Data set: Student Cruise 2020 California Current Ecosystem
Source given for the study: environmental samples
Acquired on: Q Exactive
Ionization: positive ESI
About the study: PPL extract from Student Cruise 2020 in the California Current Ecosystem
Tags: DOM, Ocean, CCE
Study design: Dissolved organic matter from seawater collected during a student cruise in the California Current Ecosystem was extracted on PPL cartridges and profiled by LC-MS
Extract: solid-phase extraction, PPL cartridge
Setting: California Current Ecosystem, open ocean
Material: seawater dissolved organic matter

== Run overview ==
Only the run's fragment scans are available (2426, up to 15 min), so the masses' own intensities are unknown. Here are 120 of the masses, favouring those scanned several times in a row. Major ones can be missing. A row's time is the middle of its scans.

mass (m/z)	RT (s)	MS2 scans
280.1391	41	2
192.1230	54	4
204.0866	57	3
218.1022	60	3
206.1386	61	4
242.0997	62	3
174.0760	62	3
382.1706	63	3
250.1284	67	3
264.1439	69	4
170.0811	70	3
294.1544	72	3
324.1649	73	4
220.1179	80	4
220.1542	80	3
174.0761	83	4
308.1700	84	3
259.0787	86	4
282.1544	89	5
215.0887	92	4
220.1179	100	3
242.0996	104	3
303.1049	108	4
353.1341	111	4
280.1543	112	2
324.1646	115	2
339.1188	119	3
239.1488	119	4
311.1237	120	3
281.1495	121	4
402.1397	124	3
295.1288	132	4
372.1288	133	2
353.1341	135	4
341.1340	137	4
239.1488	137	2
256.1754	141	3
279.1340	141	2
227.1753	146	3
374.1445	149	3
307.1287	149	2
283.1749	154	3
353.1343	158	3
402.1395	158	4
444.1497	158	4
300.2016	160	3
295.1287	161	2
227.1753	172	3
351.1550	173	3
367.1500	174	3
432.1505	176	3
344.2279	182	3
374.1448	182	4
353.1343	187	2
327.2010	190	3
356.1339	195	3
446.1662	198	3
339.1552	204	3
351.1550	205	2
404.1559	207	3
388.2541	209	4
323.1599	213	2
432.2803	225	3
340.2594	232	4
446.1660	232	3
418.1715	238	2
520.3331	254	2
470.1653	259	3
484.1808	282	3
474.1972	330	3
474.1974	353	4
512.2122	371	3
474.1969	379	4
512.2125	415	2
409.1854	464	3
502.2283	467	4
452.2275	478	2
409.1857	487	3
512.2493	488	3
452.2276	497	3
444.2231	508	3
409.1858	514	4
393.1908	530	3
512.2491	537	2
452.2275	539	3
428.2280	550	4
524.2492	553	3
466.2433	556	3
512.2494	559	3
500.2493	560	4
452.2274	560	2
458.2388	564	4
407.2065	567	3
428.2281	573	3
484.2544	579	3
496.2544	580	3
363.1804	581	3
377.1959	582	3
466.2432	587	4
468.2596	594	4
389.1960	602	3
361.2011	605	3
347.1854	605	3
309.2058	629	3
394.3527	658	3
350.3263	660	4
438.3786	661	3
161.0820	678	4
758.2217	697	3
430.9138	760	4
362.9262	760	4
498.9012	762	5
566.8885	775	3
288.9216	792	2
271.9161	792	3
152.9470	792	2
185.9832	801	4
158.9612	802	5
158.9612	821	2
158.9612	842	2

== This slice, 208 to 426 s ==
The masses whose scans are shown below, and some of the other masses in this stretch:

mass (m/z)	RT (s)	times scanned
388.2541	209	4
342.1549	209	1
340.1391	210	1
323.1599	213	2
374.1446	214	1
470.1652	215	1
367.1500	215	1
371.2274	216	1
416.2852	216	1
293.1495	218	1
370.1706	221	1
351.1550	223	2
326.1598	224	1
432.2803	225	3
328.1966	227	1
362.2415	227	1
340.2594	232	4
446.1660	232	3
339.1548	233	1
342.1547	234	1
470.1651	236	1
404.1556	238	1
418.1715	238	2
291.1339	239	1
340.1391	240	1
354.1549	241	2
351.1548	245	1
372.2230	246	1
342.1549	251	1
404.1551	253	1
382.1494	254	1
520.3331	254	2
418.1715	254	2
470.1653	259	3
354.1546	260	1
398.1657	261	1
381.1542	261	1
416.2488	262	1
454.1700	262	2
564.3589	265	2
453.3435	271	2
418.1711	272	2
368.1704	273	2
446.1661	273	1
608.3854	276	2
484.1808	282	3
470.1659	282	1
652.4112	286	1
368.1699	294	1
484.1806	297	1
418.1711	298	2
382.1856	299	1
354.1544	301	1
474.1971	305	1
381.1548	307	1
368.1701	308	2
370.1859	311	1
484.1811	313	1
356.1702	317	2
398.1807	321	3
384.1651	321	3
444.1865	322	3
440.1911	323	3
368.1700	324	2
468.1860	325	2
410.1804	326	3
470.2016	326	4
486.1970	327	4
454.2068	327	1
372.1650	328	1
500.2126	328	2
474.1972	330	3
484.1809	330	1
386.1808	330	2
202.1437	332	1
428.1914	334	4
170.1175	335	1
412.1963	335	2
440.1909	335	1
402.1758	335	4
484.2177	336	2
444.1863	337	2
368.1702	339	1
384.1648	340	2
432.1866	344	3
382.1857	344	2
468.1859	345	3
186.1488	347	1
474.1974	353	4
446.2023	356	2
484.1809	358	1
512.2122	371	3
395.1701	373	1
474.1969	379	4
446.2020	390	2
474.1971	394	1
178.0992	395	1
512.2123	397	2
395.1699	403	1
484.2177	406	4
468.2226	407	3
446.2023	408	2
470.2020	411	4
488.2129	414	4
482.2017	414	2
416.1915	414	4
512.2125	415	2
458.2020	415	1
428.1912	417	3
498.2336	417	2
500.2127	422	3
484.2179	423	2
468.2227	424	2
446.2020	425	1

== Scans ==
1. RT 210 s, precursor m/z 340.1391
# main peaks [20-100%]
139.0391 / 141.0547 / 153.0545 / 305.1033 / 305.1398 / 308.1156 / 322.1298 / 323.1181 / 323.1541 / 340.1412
Assigned ions: 322.1298 C16H20NO6+, 305.1033 C16H17O6+, 141.0547 C7H9O3+. The ion is C16H22NO7+. (p = 1.00)

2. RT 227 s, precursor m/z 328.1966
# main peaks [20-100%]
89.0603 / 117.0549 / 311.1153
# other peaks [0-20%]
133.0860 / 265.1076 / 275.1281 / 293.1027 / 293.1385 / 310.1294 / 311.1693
Fragments: 133.0860 C6H13O3+, 117.0549 C5H9O3+, 89.0603 C4H9O2+. Ion C13H30NO8+, likely [M+NH4]+ of C13H26O8; structure open. (p = 0.97).
Possible structures for C13H26O8 [M+NH4]+ (probability): COC(=O)COCCOCCOCCOCCOCCO, p=0.18; other, p=0.82

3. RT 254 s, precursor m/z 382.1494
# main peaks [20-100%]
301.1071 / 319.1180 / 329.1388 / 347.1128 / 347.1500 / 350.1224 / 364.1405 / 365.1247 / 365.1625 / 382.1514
Assigned product ions: 365.1247 C18H21O8+, 364.1405 C18H22NO7+, 347.1128 C18H19O7+, 319.1180 C17H19O6+. The ion is C18H24NO8+. (p = 1.00)

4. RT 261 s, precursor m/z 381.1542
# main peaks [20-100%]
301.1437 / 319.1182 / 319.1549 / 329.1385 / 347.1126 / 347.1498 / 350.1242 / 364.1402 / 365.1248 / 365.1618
Peaks explained: 365.1248 C18H21O8+, 347.1126 C18H19O7+, 319.1549 C18H23O5+, 319.1182 C17H19O6+, 301.1437 C18H21O4+. Ion C19H25O8+, likely [M+H]+ of C19H24O8; structure open.

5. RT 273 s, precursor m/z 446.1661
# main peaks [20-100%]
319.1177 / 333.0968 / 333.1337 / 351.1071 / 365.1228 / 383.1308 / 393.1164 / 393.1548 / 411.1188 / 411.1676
Assigned ions: 333.1337 C18H21O6+, 319.1177 C17H19O6+. Tentative composition C19H28NO11+.

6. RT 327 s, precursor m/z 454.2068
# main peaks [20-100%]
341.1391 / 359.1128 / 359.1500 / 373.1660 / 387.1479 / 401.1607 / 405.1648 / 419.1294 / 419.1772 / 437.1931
Tentative composition C22H32NO9+. Another ion of the same compound would help confirm this.

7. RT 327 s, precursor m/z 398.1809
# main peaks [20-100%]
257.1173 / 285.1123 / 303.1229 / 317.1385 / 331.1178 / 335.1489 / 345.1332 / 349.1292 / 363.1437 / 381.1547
Assigned product ions: 381.1547 C19H25O8+, 349.1292 C18H21O7+, 335.1489 C18H23O6+, 331.1178 C18H19O6+, 317.1385 C18H21O5+, 303.1229 C17H19O5+. Ion C19H28NO8+, likely [M+NH4]+ of C19H24O8; structure open. (p = 0.97)

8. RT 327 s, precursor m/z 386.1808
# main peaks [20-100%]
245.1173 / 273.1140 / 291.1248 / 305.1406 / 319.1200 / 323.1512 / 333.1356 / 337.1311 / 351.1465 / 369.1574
Peaks explained: 305.1406 C17H21O5+, 291.1248 C16H19O5+. Ion C18H28NO8+, likely [M+NH4]+ of C18H24O8; structure open. (p = 1.00)

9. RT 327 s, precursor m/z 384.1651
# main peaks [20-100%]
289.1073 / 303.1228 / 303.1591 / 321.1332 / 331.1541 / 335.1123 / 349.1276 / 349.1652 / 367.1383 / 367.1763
Peaks explained: 303.1228 C17H19O5+, 289.1073 C16H17O5+. The ion is C18H26NO8+.

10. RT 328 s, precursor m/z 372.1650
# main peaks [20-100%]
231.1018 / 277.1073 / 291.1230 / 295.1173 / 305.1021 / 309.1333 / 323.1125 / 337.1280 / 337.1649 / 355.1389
Assigned ions: 355.1389 C17H23O8+, 323.1125 C16H19O7+, 309.1333 C16H21O6+, 277.1073 C15H17O5+. Ion C17H26NO8+, likely [M+NH4]+ of C17H22O8; structure open. (p = 0.99)

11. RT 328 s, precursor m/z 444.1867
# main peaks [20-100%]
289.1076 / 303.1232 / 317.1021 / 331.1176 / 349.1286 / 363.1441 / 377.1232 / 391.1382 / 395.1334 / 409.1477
Ion C20H30NO10+, likely [M+NH4]+ of C20H26O10; structure open. (p = 0.98)

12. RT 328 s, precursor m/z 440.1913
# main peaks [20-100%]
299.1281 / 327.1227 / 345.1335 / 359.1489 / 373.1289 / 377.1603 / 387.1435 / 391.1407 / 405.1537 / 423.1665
Assigned ions: 423.1665 C21H27O9+, 391.1407 C20H23O8+, 377.1603 C20H25O7+, 359.1489 C20H23O6+, 345.1335 C19H21O6+, 327.1227 C19H19O5+. Ion C21H30NO9+, likely [M+NH4]+ of C21H26O9; structure open. (p = 0.97)

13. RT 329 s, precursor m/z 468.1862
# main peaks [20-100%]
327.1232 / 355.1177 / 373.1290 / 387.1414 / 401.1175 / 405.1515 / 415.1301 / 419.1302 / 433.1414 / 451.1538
Fragment formulas: 373.1290 C20H21O7+, 355.1177 C20H19O6+, 327.1232 C19H19O5+. Tentative composition C22H30NO10+.

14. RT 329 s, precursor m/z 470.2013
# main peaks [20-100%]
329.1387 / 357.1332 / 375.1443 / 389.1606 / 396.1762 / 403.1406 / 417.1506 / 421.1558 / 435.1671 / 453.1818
Fragment formulas: 435.1671 C22H27O9+, 375.1443 C20H23O7+, 357.1332 C20H21O6+. Ion C22H32NO10+, likely [M+NH4]+ of C22H28O10; structure open.

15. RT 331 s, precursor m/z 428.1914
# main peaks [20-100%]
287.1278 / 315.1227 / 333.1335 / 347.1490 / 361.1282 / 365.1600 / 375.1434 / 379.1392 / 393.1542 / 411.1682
Ion C20H30NO9+, likely [M+NH4]+ of C20H26O9; structure open. (p = 0.99)

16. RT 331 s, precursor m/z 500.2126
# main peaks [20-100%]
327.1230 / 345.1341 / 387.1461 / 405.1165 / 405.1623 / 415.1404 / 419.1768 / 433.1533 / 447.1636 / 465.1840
Fragments: 415.1404 C22H23O8+, 387.1461 C21H23O7+. Tentative composition C23H34NO11+.

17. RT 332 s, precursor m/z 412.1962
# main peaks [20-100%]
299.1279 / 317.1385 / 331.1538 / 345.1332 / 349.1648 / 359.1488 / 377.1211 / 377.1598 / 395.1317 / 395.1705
Fragments: 395.1705 C20H27O8+, 377.1598 C20H25O7+, 317.1385 C18H21O5+. Ion C20H30NO8+, likely [M+NH4]+ of C20H26O8; structure open.

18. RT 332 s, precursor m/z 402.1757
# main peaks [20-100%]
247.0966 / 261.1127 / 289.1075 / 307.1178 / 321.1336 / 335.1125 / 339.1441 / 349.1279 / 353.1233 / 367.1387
Fragment formulas: 353.1233 C17H21O8+, 339.1441 C17H23O7+, 335.1125 C17H19O7+, 321.1336 C17H21O6+, 307.1178 C16H19O6+, 289.1075 C16H17O5+. Ion C18H28NO9+, likely [M+NH4]+ of C18H24O9; structure open. (p = 0.98)

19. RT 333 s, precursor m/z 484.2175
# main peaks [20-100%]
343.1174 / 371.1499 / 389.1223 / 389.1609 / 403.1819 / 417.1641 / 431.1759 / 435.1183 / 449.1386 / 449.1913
Assigned ions: 389.1609 C21H25O7+, 371.1499 C21H23O6+. The ion is C23H34NO10+.

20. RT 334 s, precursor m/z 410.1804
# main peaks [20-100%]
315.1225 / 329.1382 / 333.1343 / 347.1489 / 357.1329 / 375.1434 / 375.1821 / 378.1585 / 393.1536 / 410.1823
Ion C20H28NO8+, likely [M+NH4]+ of C20H24O8; structure open.

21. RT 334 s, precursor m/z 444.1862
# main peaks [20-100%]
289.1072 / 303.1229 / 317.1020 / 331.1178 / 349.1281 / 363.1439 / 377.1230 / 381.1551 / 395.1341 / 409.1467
Assigned ions: 395.1341 C19H23O9+, 349.1281 C18H21O7+, 331.1178 C18H19O6+, 317.1020 C17H17O6+. Ion C20H30NO10+, likely [M+NH4]+ of C20H26O10; structure open. (p = 0.95)

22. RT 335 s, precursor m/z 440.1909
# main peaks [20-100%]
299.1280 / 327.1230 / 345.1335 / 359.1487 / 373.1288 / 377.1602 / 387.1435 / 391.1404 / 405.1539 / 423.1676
Ion C21H30NO9+, likely [M+NH4]+ of C21H26O9; structure open. (p = 0.96)

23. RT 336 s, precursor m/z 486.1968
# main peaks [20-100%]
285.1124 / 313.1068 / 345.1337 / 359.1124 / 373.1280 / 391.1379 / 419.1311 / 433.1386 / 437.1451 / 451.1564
Ion C22H32NO11+, likely [M+NH4]+ of C22H28O11; structure open.

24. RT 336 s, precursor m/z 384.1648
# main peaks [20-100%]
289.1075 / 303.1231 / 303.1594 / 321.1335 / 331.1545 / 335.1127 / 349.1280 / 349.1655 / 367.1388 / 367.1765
Fragment formulas: 367.1388 C18H23O8+, 335.1127 C17H19O7+, 321.1335 C17H21O6+, 289.1075 C16H17O5+. The ion is C18H26NO8+. (p = 0.99)

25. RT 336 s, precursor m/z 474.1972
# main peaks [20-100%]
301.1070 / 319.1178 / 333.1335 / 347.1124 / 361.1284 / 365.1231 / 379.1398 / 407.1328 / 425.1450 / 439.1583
Fragments: 425.1450 C20H25O10+, 379.1398 C19H23O8+, 365.1231 C18H21O8+, 361.1284 C19H21O7+, 333.1335 C18H21O6+. Ion C21H32NO11+, likely [M+NH4]+ of C21H28O11; structure open.

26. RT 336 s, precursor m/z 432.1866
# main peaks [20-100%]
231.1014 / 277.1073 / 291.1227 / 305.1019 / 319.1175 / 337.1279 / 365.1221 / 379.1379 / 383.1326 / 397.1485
The ion is C19H30NO10+. A better scan would help confirm this.

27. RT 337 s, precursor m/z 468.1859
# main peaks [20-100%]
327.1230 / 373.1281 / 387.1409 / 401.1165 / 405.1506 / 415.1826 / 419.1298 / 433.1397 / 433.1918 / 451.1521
Tentative composition C22H30NO10+.

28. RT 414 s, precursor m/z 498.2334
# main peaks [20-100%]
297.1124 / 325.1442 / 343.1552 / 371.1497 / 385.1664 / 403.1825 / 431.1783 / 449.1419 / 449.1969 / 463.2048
The ion is C24H36NO10+. A better scan would help confirm this. Much of the strong signal is not assigned to this ion.

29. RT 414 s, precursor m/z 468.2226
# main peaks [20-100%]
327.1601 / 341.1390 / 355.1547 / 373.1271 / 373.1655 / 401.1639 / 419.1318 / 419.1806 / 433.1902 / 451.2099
Fragments: 373.1655 C21H25O6+, 355.1547 C21H23O5+. Ion C23H34NO9+, likely [M+NH4]+ of C23H30O9; structure open.

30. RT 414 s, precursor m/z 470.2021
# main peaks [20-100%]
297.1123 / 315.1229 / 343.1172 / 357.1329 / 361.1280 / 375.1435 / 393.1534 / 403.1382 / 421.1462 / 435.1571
Ion C22H32NO10+, likely [M+NH4]+ of C22H28O10; structure open.

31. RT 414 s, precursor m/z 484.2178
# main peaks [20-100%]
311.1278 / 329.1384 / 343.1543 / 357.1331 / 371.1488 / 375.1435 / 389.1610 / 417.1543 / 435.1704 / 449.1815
Fragment formulas: 449.1815 C23H29O9+, 389.1610 C21H25O7+, 343.1543 C20H23O5+. Ion C23H34NO10+, likely [M+NH4]+ of C23H30O10; structure open.

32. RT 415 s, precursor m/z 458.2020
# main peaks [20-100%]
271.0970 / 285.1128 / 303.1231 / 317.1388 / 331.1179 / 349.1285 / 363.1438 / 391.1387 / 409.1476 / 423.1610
Fragment formulas: 363.1438 C19H23O7+, 331.1179 C18H19O6+. Ion C21H32NO10+, likely [M+NH4]+ of C21H28O10; structure open. (p = 0.97)

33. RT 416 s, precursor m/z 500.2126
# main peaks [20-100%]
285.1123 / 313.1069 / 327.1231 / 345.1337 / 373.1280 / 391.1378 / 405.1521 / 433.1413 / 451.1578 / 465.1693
Ion C23H34NO11+, likely [M+NH4]+ of C23H30O11; structure open.

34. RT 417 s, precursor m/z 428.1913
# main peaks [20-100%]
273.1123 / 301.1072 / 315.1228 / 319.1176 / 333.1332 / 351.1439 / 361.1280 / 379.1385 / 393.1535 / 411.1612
Fragments: 351.1439 C18H23O7+, 301.1072 C17H17O5+. Ion C20H30NO9+, likely [M+NH4]+ of C20H26O9; structure open. (p = 0.98)

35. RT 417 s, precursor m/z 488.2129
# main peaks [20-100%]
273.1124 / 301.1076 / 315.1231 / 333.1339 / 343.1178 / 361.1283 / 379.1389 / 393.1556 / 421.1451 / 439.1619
Assigned ions: 393.1556 C20H25O8+, 361.1283 C19H21O7+. Ion C22H34NO11+, likely [M+NH4]+ of C22H30O11; structure open. (p = 0.77)

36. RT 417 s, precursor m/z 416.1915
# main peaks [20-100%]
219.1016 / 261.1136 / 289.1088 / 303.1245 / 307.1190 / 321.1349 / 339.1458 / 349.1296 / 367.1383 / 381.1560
Peaks explained: 321.1349 C17H21O6+, 289.1088 C16H17O5+. Ion C19H30NO9+, likely [M+NH4]+ of C19H26O9; structure open. (p = 0.98)

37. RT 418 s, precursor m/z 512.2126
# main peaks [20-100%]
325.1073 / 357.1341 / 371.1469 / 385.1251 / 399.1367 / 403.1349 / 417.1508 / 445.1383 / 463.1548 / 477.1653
Tentative composition C24H34NO11+.

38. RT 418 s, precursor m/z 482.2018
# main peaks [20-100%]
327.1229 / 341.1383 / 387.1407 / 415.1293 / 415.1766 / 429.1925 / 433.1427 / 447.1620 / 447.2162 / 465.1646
Ion C23H32NO10+, likely [M+NH4]+ of C23H28O10; structure open.

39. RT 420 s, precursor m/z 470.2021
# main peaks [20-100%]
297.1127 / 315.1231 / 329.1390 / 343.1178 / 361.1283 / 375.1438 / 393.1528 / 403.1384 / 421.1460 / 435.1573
Fragments: 375.1438 C20H23O7+, 361.1283 C19H21O7+, 343.1178 C19H19O6+. Ion C22H32NO10+, likely [M+NH4]+ of C22H28O10; structure open. (p = 0.97)

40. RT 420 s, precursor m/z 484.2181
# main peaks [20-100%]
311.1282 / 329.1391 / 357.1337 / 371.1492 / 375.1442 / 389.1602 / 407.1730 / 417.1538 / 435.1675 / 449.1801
Peaks explained: 435.1675 C22H27O9+, 389.1602 C21H25O7+, 375.1442 C20H23O7+, 371.1492 C21H23O6+, 357.1337 C20H21O6+. Ion C23H34NO10+, likely [M+NH4]+ of C23H30O10; structure open.

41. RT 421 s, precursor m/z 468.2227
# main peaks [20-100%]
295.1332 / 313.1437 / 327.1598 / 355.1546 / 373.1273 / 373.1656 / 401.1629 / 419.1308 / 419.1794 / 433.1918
Fragment formulas: 373.1656 C21H25O6+, 355.1546 C21H23O5+, 327.1598 C20H23O4+. Ion C23H34NO9+, likely [M+NH4]+ of C23H30O9; structure open.

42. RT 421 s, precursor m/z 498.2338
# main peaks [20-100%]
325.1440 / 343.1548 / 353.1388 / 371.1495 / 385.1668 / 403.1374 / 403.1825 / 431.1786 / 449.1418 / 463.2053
Assigned product ions: 385.1668 C22H25O6+, 371.1495 C21H23O6+, 353.1388 C21H21O5+. Tentative composition C24H36NO10+.

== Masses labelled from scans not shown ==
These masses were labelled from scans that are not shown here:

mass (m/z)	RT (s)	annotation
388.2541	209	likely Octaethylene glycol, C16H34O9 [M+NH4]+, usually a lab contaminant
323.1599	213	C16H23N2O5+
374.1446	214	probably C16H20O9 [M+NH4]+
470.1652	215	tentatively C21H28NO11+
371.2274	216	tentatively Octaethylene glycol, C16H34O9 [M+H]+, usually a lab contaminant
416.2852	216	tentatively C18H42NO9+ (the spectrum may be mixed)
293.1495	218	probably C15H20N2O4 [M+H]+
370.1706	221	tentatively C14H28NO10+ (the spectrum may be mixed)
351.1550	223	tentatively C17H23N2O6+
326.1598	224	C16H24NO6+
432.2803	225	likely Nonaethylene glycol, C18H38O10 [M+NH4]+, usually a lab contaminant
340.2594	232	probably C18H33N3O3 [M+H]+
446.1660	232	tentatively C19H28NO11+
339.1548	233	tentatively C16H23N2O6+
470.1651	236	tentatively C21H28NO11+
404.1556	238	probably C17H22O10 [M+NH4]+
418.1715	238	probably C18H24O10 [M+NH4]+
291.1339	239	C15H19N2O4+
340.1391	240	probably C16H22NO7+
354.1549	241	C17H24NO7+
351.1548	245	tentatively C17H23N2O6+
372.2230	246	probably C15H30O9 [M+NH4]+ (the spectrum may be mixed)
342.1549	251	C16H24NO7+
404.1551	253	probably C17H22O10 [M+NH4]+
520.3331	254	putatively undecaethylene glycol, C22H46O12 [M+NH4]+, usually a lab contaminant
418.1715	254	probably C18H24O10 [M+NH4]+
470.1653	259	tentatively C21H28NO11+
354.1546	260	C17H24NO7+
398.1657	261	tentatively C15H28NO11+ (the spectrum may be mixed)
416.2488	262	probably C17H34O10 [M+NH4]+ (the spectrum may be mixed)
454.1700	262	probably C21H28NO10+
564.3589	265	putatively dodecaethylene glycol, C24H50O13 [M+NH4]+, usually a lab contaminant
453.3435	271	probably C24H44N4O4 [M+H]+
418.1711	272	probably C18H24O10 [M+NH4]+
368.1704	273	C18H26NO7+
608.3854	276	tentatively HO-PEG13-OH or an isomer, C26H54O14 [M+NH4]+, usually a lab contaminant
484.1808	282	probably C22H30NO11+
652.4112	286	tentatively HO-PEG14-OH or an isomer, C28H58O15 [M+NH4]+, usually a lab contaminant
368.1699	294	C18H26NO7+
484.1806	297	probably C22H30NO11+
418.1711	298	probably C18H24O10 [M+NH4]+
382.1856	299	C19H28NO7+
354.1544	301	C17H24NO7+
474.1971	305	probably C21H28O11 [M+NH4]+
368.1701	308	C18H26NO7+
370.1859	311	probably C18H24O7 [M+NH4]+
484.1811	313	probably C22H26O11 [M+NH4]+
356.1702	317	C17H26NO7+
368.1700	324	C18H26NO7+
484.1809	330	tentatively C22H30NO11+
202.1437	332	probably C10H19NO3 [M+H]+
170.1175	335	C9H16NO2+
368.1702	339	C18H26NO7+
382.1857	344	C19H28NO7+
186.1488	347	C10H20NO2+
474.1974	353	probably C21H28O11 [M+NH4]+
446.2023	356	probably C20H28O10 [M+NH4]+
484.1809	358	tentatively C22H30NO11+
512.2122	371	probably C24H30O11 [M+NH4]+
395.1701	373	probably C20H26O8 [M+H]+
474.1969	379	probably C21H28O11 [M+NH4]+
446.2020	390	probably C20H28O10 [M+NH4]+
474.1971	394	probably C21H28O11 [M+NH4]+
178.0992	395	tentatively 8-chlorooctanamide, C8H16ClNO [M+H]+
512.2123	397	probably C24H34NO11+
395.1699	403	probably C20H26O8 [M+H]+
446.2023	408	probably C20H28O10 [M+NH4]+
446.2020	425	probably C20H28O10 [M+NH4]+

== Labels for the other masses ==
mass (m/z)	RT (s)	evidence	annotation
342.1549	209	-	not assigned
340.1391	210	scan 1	C16H22NO7+
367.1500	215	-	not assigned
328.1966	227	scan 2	probably C13H26O8 [M+NH4]+
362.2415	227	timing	probably [M+Na]+ of the molecule that gives 340.2594 (C18H33N3O3)
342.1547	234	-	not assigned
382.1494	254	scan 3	C18H24NO8+
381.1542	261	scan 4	probably C19H24O8 [M+H]+
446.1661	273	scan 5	tentatively C19H28NO11+
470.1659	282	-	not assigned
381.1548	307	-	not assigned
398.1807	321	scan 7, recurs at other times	probably C19H24O8 [M+NH4]+ (perhaps background, or a peak's tail)
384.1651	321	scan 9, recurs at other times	probably C18H26NO8+ (perhaps background, or a peak's tail)
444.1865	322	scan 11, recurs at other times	probably C20H26O10 [M+NH4]+ (perhaps background, or a peak's tail)
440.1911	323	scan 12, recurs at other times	probably C21H26O9 [M+NH4]+ (perhaps background, or a peak's tail)
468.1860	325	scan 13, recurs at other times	tentatively C22H30NO10+ (perhaps background, or a peak's tail)
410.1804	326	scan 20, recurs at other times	probably C20H24O8 [M+NH4]+ (perhaps background, or a peak's tail)
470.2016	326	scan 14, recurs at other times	probably C22H28O10 [M+NH4]+ (perhaps background, or a peak's tail)
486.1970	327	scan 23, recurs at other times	probably C22H28O11 [M+NH4]+ (perhaps background, or a peak's tail)
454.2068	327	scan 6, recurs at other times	tentatively C22H32NO9+ (perhaps background, or a peak's tail)
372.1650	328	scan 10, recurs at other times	probably C17H22O8 [M+NH4]+ (perhaps background, or a peak's tail)
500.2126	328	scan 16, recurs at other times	tentatively C23H34NO11+ (perhaps background, or a peak's tail)
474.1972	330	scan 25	probably C21H28O11 [M+NH4]+
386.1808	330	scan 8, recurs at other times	probably C18H24O8 [M+NH4]+ (perhaps background, or a peak's tail)
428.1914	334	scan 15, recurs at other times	probably C20H26O9 [M+NH4]+ (perhaps background, or a peak's tail)
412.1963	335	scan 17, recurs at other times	probably C20H26O8 [M+NH4]+ (perhaps background, or a peak's tail)
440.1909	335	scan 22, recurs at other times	probably C21H26O9 [M+NH4]+ (perhaps background, or a peak's tail)
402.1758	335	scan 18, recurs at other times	probably C18H24O9 [M+NH4]+ (perhaps background, or a peak's tail)
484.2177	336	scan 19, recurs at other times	probably C23H34NO10+ (perhaps background, or a peak's tail)
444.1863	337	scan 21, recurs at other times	probably C20H26O10 [M+NH4]+ (perhaps background, or a peak's tail)
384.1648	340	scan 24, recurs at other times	C18H26NO8+ (perhaps background, or a peak's tail)
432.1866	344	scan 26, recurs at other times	probably C19H30NO10+ (perhaps background, or a peak's tail)
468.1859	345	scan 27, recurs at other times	tentatively C22H30NO10+ (perhaps background, or a peak's tail)
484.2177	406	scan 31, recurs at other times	probably C23H30O10 [M+NH4]+ (perhaps background, or a peak's tail)
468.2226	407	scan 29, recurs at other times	probably C23H30O9 [M+NH4]+ (perhaps background, or a peak's tail)
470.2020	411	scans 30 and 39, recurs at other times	probably C22H28O10 [M+NH4]+ (perhaps background, or a peak's tail)
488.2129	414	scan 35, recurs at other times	probably C22H30O11 [M+NH4]+ (perhaps background, or a peak's tail)
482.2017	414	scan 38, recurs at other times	probably C23H28O10 [M+NH4]+ (perhaps background, or a peak's tail)
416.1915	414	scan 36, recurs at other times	probably C19H26O9 [M+NH4]+ (perhaps background, or a peak's tail)
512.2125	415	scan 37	tentatively C24H34NO11+
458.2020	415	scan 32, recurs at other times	probably C21H28O10 [M+NH4]+ (perhaps background, or a peak's tail)
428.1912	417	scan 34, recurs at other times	probably C20H26O9 [M+NH4]+ (perhaps background, or a peak's tail)
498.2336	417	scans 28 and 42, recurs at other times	probably C24H36NO10+ (the spectrum may be mixed) (perhaps background, or a peak's tail)
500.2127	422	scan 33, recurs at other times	probably C23H30O11 [M+NH4]+ (perhaps background, or a peak's tail)
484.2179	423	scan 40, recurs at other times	probably C23H30O10 [M+NH4]+ (perhaps background, or a peak's tail)
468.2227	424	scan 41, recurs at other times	probably C23H30O9 [M+NH4]+ (perhaps background, or a peak's tail)

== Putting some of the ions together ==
- At 232 s, 2 masses probably come from one molecule, C18H33N3O3: 340.2594 [M+H]+ and 362.2415 [M+Na]+.